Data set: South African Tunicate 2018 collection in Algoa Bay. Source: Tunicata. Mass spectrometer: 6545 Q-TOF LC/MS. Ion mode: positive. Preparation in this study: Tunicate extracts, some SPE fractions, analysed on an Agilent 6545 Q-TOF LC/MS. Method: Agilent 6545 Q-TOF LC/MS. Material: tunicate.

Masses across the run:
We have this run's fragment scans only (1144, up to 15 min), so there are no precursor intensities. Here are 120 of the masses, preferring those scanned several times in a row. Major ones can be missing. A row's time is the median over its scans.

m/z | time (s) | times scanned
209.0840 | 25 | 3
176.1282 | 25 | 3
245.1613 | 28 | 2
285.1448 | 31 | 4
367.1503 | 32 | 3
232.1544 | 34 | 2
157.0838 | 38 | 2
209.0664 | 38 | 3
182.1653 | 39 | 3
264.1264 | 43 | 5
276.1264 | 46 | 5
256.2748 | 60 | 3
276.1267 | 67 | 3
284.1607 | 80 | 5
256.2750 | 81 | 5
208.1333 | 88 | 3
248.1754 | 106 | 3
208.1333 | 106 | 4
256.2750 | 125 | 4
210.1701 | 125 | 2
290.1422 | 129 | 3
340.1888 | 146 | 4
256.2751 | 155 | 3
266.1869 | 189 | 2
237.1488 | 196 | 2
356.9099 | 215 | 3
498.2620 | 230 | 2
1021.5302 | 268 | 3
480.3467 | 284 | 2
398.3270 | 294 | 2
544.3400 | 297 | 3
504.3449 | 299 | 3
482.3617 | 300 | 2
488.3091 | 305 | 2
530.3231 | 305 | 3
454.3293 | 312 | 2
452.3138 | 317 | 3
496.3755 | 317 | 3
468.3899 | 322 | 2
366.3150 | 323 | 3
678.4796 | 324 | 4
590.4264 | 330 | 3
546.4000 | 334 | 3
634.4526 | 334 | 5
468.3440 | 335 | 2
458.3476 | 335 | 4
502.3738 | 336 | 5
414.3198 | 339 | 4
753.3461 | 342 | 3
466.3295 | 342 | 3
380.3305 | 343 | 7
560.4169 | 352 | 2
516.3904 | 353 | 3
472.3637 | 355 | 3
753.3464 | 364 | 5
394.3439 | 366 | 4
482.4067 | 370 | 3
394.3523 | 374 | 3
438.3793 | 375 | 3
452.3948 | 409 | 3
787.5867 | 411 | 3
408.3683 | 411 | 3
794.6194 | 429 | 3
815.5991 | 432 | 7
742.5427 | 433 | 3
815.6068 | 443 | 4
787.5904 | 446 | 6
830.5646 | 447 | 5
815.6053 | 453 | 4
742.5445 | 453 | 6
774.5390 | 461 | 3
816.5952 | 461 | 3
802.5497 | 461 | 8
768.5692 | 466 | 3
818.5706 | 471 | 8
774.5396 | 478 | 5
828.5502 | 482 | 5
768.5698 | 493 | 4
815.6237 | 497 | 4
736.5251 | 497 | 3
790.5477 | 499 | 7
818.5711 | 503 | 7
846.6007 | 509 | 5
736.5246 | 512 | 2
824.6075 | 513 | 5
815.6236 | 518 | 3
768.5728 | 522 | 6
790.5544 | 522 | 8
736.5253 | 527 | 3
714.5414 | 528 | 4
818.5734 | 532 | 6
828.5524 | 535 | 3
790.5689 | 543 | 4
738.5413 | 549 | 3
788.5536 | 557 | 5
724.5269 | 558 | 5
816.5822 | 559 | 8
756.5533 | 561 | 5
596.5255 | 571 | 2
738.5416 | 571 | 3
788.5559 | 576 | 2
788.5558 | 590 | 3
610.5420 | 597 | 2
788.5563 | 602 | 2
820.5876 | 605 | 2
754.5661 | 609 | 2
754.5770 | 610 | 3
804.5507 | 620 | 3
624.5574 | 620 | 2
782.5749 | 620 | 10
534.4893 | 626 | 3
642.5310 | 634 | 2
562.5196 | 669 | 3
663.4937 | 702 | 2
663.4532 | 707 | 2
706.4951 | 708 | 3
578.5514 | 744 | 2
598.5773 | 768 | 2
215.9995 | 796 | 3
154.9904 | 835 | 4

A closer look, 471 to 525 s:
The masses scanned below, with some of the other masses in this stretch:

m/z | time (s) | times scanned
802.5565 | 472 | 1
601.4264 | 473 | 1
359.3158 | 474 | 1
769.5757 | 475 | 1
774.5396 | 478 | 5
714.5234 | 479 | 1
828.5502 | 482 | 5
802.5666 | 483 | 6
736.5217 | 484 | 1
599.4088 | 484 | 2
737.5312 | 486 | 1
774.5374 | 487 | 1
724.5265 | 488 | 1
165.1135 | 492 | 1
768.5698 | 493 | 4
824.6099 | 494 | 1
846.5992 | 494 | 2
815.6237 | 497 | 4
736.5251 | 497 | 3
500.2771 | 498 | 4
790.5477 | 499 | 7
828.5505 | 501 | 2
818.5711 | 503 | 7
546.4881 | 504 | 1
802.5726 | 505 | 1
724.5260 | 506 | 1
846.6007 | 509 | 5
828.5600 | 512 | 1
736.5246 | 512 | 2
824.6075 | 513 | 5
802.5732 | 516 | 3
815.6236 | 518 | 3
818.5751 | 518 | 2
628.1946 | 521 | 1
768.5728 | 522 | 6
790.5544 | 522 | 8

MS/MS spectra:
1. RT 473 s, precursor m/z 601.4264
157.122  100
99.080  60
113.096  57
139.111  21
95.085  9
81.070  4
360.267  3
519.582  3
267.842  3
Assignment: Candidate ion formulas, none certain: C40H57O4+, score 0.29. Low-mass fragments fit 95.085 C7H11+.

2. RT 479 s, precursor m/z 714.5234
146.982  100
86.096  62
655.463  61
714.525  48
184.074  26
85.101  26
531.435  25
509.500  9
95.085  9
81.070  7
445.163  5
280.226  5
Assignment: Low-mass fragments fit 95.085 C7H11+, 86.096 C5H12N+, 85.101 C6H13+, 81.070 C6H9+.

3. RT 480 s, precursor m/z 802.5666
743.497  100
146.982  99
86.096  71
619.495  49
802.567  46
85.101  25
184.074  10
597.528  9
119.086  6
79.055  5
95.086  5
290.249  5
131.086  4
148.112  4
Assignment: Best ion formula, uncertain: C45H82NNaO7P+. A better scan would help confirm this.
Peak formulas, by exact mass:
79.055 = C6H7+
85.101 = C6H13+
86.096 = C5H12N+
95.086 = C7H11+
119.086 = C9H11+
131.086 = C10H11+
146.982 = C2H5NaO4P+
290.249 = C19H32NO+
743.497 = C42H73NaO7P+ (C3H9N lost)
802.567 = C45H82NNaO7P+ precursor

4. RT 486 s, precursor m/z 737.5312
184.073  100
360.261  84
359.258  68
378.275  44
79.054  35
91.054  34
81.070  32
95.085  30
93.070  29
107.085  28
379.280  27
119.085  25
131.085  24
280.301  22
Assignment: The ion is C42H75NO7P+. What was isolated is the M+1 isotope of that ion.

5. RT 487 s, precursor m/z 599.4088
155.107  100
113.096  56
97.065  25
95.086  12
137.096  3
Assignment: Best ion formula, uncertain: C40H55O4+.
Peak formulas, by exact mass:
95.086 = C7H11+
97.065 = C6H9O+
113.096 = C7H13O+
155.107 = C9H15O2+

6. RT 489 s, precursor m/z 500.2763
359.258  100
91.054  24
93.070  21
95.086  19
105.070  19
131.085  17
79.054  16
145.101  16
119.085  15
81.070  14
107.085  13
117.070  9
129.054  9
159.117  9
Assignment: LPE 20:5, C25H42NO7P, [M+H]+; lysophosphatidylethanolamine by its class-specific fragments.
Peak formulas, by exact mass:
79.054 = C6H7+
81.070 = C6H9+
91.054 = C7H7+
93.070 = C7H9+
95.086 = C7H11+
105.070 = C8H9+
107.085 = C8H11+
117.070 = C9H9+
119.085 = C9H11+
129.054 = C6H9O3+
131.085 = C10H11+
145.101 = C11H13+
159.117 = C12H15+
359.258 = C23H35O3+

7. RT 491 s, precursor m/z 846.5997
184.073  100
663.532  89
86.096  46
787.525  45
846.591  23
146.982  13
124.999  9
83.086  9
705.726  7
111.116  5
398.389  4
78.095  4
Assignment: The ion is C47H86NNaO8P+.
Peak formulas, by exact mass:
83.086 = C6H11+
86.096 = C5H12N+
111.116 = C8H15+
146.982 = C2H5NaO4P+
787.525 = C44H77NaO8P+ (C3H9N lost)
846.591 = C47H86NNaO8P+ precursor

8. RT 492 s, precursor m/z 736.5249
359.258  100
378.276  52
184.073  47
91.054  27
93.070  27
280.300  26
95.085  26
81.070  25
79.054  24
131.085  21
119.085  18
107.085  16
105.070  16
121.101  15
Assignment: The ion is C42H75NO7P+.
Peak formulas, by exact mass:
79.054 = C6H7+
81.070 = C6H9+
91.054 = C7H7+
93.070 = C7H9+
95.085 = C7H11+
105.070 = C8H9+
107.085 = C8H11+
119.085 = C9H11+
121.101 = C9H13+
131.085 = C10H11+
184.073 = C5H15NO4P+
280.300 = C19H38N+
359.258 = C23H35O3+
378.276 = C19H41NO4P+

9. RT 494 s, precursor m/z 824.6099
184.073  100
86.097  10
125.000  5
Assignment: Ion C47H87NO8P+, likely [M+H]+ of C47H86NO8P; structure open. Likely class: Glycerophospholipids.
Peak formulas, by exact mass:
86.097 = C5H12N+
125.000 = C2H6O4P+
184.073 = C5H15NO4P+

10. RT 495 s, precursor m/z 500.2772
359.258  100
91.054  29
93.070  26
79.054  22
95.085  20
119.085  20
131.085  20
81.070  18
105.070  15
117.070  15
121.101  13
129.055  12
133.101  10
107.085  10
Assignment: Level 3: LPE 20:5 | C25H42NO7P | [M+H]+.
Peak formulas, by exact mass:
79.054 = C6H7+
81.070 = C6H9+
91.054 = C7H7+
93.070 = C7H9+
95.085 = C7H11+
105.070 = C8H9+
107.085 = C8H11+
117.070 = C9H9+
119.085 = C9H11+
121.101 = C9H13+
129.055 = C6H9O3+
131.085 = C10H11+
133.101 = C10H13+
359.258 = C23H35O3+

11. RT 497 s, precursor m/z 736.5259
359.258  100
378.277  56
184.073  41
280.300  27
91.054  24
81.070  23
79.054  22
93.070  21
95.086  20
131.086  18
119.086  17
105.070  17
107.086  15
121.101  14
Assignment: The ion is C42H75NO7P+.
Peak formulas, by exact mass:
79.054 = C6H7+
81.070 = C6H9+
91.054 = C7H7+
93.070 = C7H9+
95.086 = C7H11+
105.070 = C8H9+
107.086 = C8H11+
119.086 = C9H11+
121.101 = C9H13+
131.086 = C10H11+
184.073 = C5H15NO4P+
280.300 = C19H38N+
359.258 = C23H35O3+

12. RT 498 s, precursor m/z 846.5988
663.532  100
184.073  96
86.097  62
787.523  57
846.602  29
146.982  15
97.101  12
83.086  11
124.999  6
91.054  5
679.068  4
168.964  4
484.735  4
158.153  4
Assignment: The ion is C47H86NNaO8P+.
Peak formulas, by exact mass:
83.086 = C6H11+
86.097 = C5H12N+
91.054 = C7H7+
97.101 = C7H13+
146.982 = C2H5NaO4P+
787.523 = C44H77NaO8P+ (C3H9N lost)
846.602 = C47H86NNaO8P+ precursor

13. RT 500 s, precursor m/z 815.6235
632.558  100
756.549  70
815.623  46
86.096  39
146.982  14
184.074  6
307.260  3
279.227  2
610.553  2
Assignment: Ion C43H89N2NaO8P+, likely [M+Na]+ of C43H89N2O8P; structure open. Likely class: Sphingolipids.
Peak formulas, by exact mass:
86.096 = C5H12N+
146.982 = C2H5NaO4P+
756.549 = C40H80NNaO8P+ (C3H9N lost)
815.623 = C43H89N2NaO8P+ precursor

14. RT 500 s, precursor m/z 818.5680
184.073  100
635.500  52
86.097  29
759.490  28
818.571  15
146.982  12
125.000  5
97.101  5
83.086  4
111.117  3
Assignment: The ion is C45H82NNaO8P+. Likely class: Glycerophospholipids.
Peak formulas, by exact mass:
83.086 = C6H11+
86.097 = C5H12N+
97.101 = C7H13+
146.982 = C2H5NaO4P+
759.490 = C42H73NaO8P+ (C3H9N lost)
818.571 = C45H82NNaO8P+ precursor

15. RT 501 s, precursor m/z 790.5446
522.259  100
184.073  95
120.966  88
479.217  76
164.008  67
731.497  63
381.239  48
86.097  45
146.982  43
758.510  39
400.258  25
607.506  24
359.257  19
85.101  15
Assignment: Low-mass fragments fit 86.097 C5H12N+, 85.101 C6H13+.

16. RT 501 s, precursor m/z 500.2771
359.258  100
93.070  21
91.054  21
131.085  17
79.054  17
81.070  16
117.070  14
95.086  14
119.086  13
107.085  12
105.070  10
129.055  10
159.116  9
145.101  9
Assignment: LPE 20:5, C25H42NO7P, [M+H]+; lysophosphatidylethanolamine by its class-specific fragments.
Peak formulas, by exact mass:
79.054 = C6H7+
81.070 = C6H9+
91.054 = C7H7+
93.070 = C7H9+
95.086 = C7H11+
105.070 = C8H9+
107.085 = C8H11+
117.070 = C9H9+
119.086 = C9H11+
129.055 = C6H9O3+
131.085 = C10H11+
145.101 = C11H13+
159.116 = C12H15+
359.258 = C23H35O3+

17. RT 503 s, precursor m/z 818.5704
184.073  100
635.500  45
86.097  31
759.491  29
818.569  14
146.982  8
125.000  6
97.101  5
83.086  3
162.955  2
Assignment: The ion is C45H82NNaO8P+.
Peak formulas, by exact mass:
86.097 = C5H12N+
97.101 = C7H13+
146.982 = C2H5NaO4P+
759.491 = C42H73NaO8P+ (C3H9N lost)
818.569 = C45H82NNaO8P+ precursor

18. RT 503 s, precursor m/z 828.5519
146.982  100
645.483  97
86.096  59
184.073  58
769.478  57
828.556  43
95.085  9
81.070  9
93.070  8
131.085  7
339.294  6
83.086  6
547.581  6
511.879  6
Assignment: Best ion formula, uncertain: C46H80NNaO8P+. Likely class: Glycerophospholipids.
Peak formulas, by exact mass:
81.070 = C6H9+
83.086 = C6H11+
86.096 = C5H12N+
93.070 = C7H9+
95.085 = C7H11+
131.085 = C10H11+
146.982 = C2H5NaO4P+
547.581 = C38H75O+
769.478 = C43H71NaO8P+ (C3H9N lost)
828.556 = C46H80NNaO8P+ precursor

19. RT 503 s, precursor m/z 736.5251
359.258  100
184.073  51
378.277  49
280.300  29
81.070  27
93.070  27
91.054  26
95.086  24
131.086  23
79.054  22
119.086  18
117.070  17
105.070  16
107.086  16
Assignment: Lipid: PC O-34:6 (C42H74NO7P, [M+H]+).
Peak formulas, by exact mass:
79.054 = C6H7+
81.070 = C6H9+
91.054 = C7H7+
93.070 = C7H9+
95.086 = C7H11+
105.070 = C8H9+
107.086 = C8H11+
117.070 = C9H9+
119.086 = C9H11+
131.086 = C10H11+
184.073 = C5H15NO4P+
280.300 = C19H38N+
359.258 = C23H35O3+

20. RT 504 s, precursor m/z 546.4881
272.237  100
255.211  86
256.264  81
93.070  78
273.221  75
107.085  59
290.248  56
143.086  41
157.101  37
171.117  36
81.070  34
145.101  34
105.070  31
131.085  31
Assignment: [M+H]+ of C35H63NO3; a weak lead is CCCCCCCCCCCCCCCC(=O)NC(CO)(CO)CCc1ccc(CCCCCCCC)cc1 or something close to it.
Candidates for C35H63NO3 [M+H]+, with the chance of each:
CCCCCCCCCCCCCCCC(=O)NC(CO)(CO)CCc1ccc(CCCCCCCC)cc1 30%
something else 70%
Peak formulas, by exact mass:
81.070 = C6H9+
93.070 = C7H9+
105.070 = C8H9+
107.085 = C8H11+
131.085 = C10H11+
143.086 = C11H11+
145.101 = C11H13+
157.101 = C12H13+
171.117 = C13H15+
255.211 = C19H27+
256.264 = C16H34NO+
272.237 = C19H30N+
273.221 = C19H29O+
290.248 = C19H32NO+

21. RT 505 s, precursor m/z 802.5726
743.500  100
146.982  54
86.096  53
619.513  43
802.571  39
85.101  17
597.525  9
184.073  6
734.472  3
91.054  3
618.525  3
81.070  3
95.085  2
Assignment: Best ion formula, uncertain: C45H82NNaO7P+.
Peak formulas, by exact mass:
85.101 = C6H13+
86.096 = C5H12N+
146.982 = C2H5NaO4P+
743.500 = C42H73NaO7P+ (C3H9N lost)
802.571 = C45H82NNaO7P+ precursor

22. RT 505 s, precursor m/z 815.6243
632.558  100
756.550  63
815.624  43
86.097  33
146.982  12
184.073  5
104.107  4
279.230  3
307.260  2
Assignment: Ion C43H89N2NaO8P+, likely [M+Na]+ of C43H89N2O8P; structure open.
Peak formulas, by exact mass:
86.097 = C5H12N+
146.982 = C2H5NaO4P+
756.550 = C40H80NNaO8P+ (C3H9N lost)
815.624 = C43H89N2NaO8P+ precursor

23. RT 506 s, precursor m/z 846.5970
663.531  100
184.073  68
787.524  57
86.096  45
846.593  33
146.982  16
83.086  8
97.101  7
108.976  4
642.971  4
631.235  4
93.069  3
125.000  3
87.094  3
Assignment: Best ion formula, uncertain: C47H86NNaO8P+.
Peak formulas, by exact mass:
83.086 = C6H11+
86.096 = C5H12N+
97.101 = C7H13+
146.982 = C2H5NaO4P+
787.524 = C44H77NaO8P+ (C3H9N lost)
846.593 = C47H86NNaO8P+ precursor

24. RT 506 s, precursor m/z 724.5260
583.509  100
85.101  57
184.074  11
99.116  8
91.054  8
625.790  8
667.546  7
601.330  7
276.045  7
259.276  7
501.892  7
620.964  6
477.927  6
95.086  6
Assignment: The ion is C41H75NO7P+.
Peak formulas, by exact mass:
85.101 = C6H13+
91.054 = C7H7+
95.086 = C7H11+
99.116 = C7H15+
184.074 = C5H15NO4P+
583.509 = C39H67O3+

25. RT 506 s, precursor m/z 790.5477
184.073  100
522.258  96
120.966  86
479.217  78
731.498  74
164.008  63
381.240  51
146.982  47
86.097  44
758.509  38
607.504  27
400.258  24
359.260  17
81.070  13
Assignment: Low-mass fragments fit 86.097 C5H12N+, 81.070 C6H9+.

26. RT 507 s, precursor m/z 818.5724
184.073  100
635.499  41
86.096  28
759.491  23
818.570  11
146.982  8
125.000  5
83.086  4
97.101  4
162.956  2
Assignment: The ion is C45H82NNaO8P+.
Peak formulas, by exact mass:
83.086 = C6H11+
86.096 = C5H12N+
97.101 = C7H13+
146.982 = C2H5NaO4P+
759.491 = C42H73NaO8P+ (C3H9N lost)
818.570 = C45H82NNaO8P+ precursor

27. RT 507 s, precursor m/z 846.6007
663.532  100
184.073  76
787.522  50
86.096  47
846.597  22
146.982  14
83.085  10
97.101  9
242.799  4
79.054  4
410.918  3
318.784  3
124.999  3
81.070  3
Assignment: Best ion formula, uncertain: C47H86NNaO8P+.
Peak formulas, by exact mass:
83.085 = C6H11+
86.096 = C5H12N+
97.101 = C7H13+
146.982 = C2H5NaO4P+
787.522 = C44H77NaO8P+ (C3H9N lost)
846.597 = C47H86NNaO8P+ precursor

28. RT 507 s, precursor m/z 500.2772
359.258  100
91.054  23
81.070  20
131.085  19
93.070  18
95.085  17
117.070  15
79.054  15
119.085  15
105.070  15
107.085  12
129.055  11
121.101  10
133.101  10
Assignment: lysophosphatidylethanolamine; LPE 20:5; C25H42NO7P; [M+H]+. The chain is known only by its carbons and double bonds.
Peak formulas, by exact mass:
79.054 = C6H7+
81.070 = C6H9+
91.054 = C7H7+
93.070 = C7H9+
95.085 = C7H11+
105.070 = C8H9+
107.085 = C8H11+
117.070 = C9H9+
119.085 = C9H11+
121.101 = C9H13+
129.055 = C6H9O3+
131.085 = C10H11+
133.101 = C10H13+
359.258 = C23H35O3+

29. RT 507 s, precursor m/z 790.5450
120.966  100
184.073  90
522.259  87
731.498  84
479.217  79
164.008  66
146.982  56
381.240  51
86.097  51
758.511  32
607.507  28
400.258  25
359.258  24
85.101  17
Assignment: Low-mass fragments fit 86.097 C5H12N+, 85.101 C6H13+.

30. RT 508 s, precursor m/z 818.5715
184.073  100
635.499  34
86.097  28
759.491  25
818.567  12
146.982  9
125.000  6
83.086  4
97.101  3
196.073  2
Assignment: Best ion formula, uncertain: C45H82NNaO8P+.
Peak formulas, by exact mass:
86.097 = C5H12N+
146.982 = C2H5NaO4P+
759.491 = C42H73NaO8P+ (C3H9N lost)
818.567 = C45H82NNaO8P+ precursor

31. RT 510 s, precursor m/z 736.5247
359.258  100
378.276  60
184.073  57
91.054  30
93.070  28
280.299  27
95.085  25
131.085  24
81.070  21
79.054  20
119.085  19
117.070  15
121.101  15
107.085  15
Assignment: ether phosphatidylcholine; PC O-34:6; C42H74NO7P; [M+H]+.
Peak formulas, by exact mass:
79.054 = C6H7+
81.070 = C6H9+
91.054 = C7H7+
93.070 = C7H9+
95.085 = C7H11+
107.085 = C8H11+
117.070 = C9H9+
119.085 = C9H11+
121.101 = C9H13+
131.085 = C10H11+
184.073 = C5H15NO4P+
280.299 = C19H38N+
359.258 = C23H35O3+
378.276 = C19H41NO4P+

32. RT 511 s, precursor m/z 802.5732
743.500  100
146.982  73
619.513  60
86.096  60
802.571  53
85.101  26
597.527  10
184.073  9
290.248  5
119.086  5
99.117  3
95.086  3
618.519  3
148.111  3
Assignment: Best ion formula, uncertain: C45H82NNaO7P+.
Peak formulas, by exact mass:
85.101 = C6H13+
86.096 = C5H12N+
119.086 = C9H11+
146.982 = C2H5NaO4P+
290.248 = C19H32NO+
743.500 = C42H73NaO7P+ (C3H9N lost)
802.571 = C45H82NNaO7P+ precursor

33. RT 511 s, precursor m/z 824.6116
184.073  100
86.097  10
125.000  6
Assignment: Ion C47H87NO8P+, likely [M+H]+ of C47H86NO8P; structure open.
Peak formulas, by exact mass:
86.097 = C5H12N+
125.000 = C2H6O4P+
184.073 = C5H15NO4P+

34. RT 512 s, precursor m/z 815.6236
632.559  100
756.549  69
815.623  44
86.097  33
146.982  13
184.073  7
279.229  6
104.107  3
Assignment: Ion C43H89N2NaO8P+, likely [M+Na]+ of C43H89N2O8P; structure open.
Peak formulas, by exact mass:
86.097 = C5H12N+
146.982 = C2H5NaO4P+
756.549 = C40H80NNaO8P+ (C3H9N lost)
815.623 = C43H89N2NaO8P+ precursor

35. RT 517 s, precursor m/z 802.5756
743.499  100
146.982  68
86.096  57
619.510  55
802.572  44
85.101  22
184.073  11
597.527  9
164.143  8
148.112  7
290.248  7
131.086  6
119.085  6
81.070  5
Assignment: Best ion formula, uncertain: C45H82NNaO7P+.
Peak formulas, by exact mass:
81.070 = C6H9+
85.101 = C6H13+
86.096 = C5H12N+
119.085 = C9H11+
131.086 = C10H11+
146.982 = C2H5NaO4P+
148.112 = C10H14N+
164.143 = C11H18N+
290.248 = C19H32NO+
743.499 = C42H73NaO7P+ (C3H9N lost)
802.572 = C45H82NNaO7P+ precursor

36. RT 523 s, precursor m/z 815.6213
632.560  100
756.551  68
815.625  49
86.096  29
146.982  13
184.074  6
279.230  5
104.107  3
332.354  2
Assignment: Ion C43H89N2NaO8P+, likely [M+Na]+ of C43H89N2O8P; structure open. Likely class: Sphingolipids.
Peak formulas, by exact mass:
86.096 = C5H12N+
146.982 = C2H5NaO4P+
756.551 = C40H80NNaO8P+ (C3H9N lost)
815.625 = C43H89N2NaO8P+ precursor

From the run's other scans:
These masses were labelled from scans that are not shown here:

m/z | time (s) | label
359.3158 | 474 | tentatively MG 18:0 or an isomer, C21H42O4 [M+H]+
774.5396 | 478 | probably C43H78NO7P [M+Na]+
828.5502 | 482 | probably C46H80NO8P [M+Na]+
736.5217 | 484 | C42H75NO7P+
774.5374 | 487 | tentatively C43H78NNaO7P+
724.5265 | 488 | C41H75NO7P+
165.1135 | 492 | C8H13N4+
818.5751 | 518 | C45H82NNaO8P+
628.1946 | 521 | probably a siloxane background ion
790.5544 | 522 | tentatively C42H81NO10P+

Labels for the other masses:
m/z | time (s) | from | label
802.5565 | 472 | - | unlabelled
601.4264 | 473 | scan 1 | unlabelled
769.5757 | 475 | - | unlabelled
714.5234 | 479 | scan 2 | unlabelled
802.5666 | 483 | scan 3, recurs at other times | tentatively C45H82NNaO7P+ (perhaps background, or a peak's tail)
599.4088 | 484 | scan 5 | tentatively C40H55O4+
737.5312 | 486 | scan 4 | perhaps an isotope peak of C42H75NO7P+
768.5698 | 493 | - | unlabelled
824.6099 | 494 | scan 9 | probably C47H86NO8P [M+H]+
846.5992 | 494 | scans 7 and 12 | C47H86NNaO8P+
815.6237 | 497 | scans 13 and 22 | probably C43H89N2O8P [M+Na]+
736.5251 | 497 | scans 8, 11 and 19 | PC O-34:6, C42H74NO7P [M+H]+
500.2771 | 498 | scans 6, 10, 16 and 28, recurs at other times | LPE 20:5, C25H42NO7P [M+H]+ (perhaps background, or a peak's tail)
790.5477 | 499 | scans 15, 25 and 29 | unlabelled
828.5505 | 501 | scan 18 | tentatively C46H80NNaO8P+
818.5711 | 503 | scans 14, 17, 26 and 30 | C45H82NNaO8P+
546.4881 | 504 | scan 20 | tentatively CCCCCCCCCCCCCCCC(=O)NC(CO)(CO)CCc1ccc(CCCCCCCC)cc1 or an isomer, C35H63NO3 [M+H]+
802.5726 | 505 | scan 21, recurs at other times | tentatively C45H82NNaO7P+ (perhaps background, or a peak's tail)
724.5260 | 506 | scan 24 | C41H75NO7P+
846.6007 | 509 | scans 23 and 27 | tentatively C47H86NNaO8P+
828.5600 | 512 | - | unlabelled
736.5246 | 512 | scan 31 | PC O-34:6, C42H74NO7P [M+H]+
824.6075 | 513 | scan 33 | probably C47H86NO8P [M+H]+
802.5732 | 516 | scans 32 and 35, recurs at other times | tentatively C45H82NNaO7P+ (perhaps background, or a peak's tail)
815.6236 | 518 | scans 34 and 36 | probably C43H89N2O8P [M+Na]+
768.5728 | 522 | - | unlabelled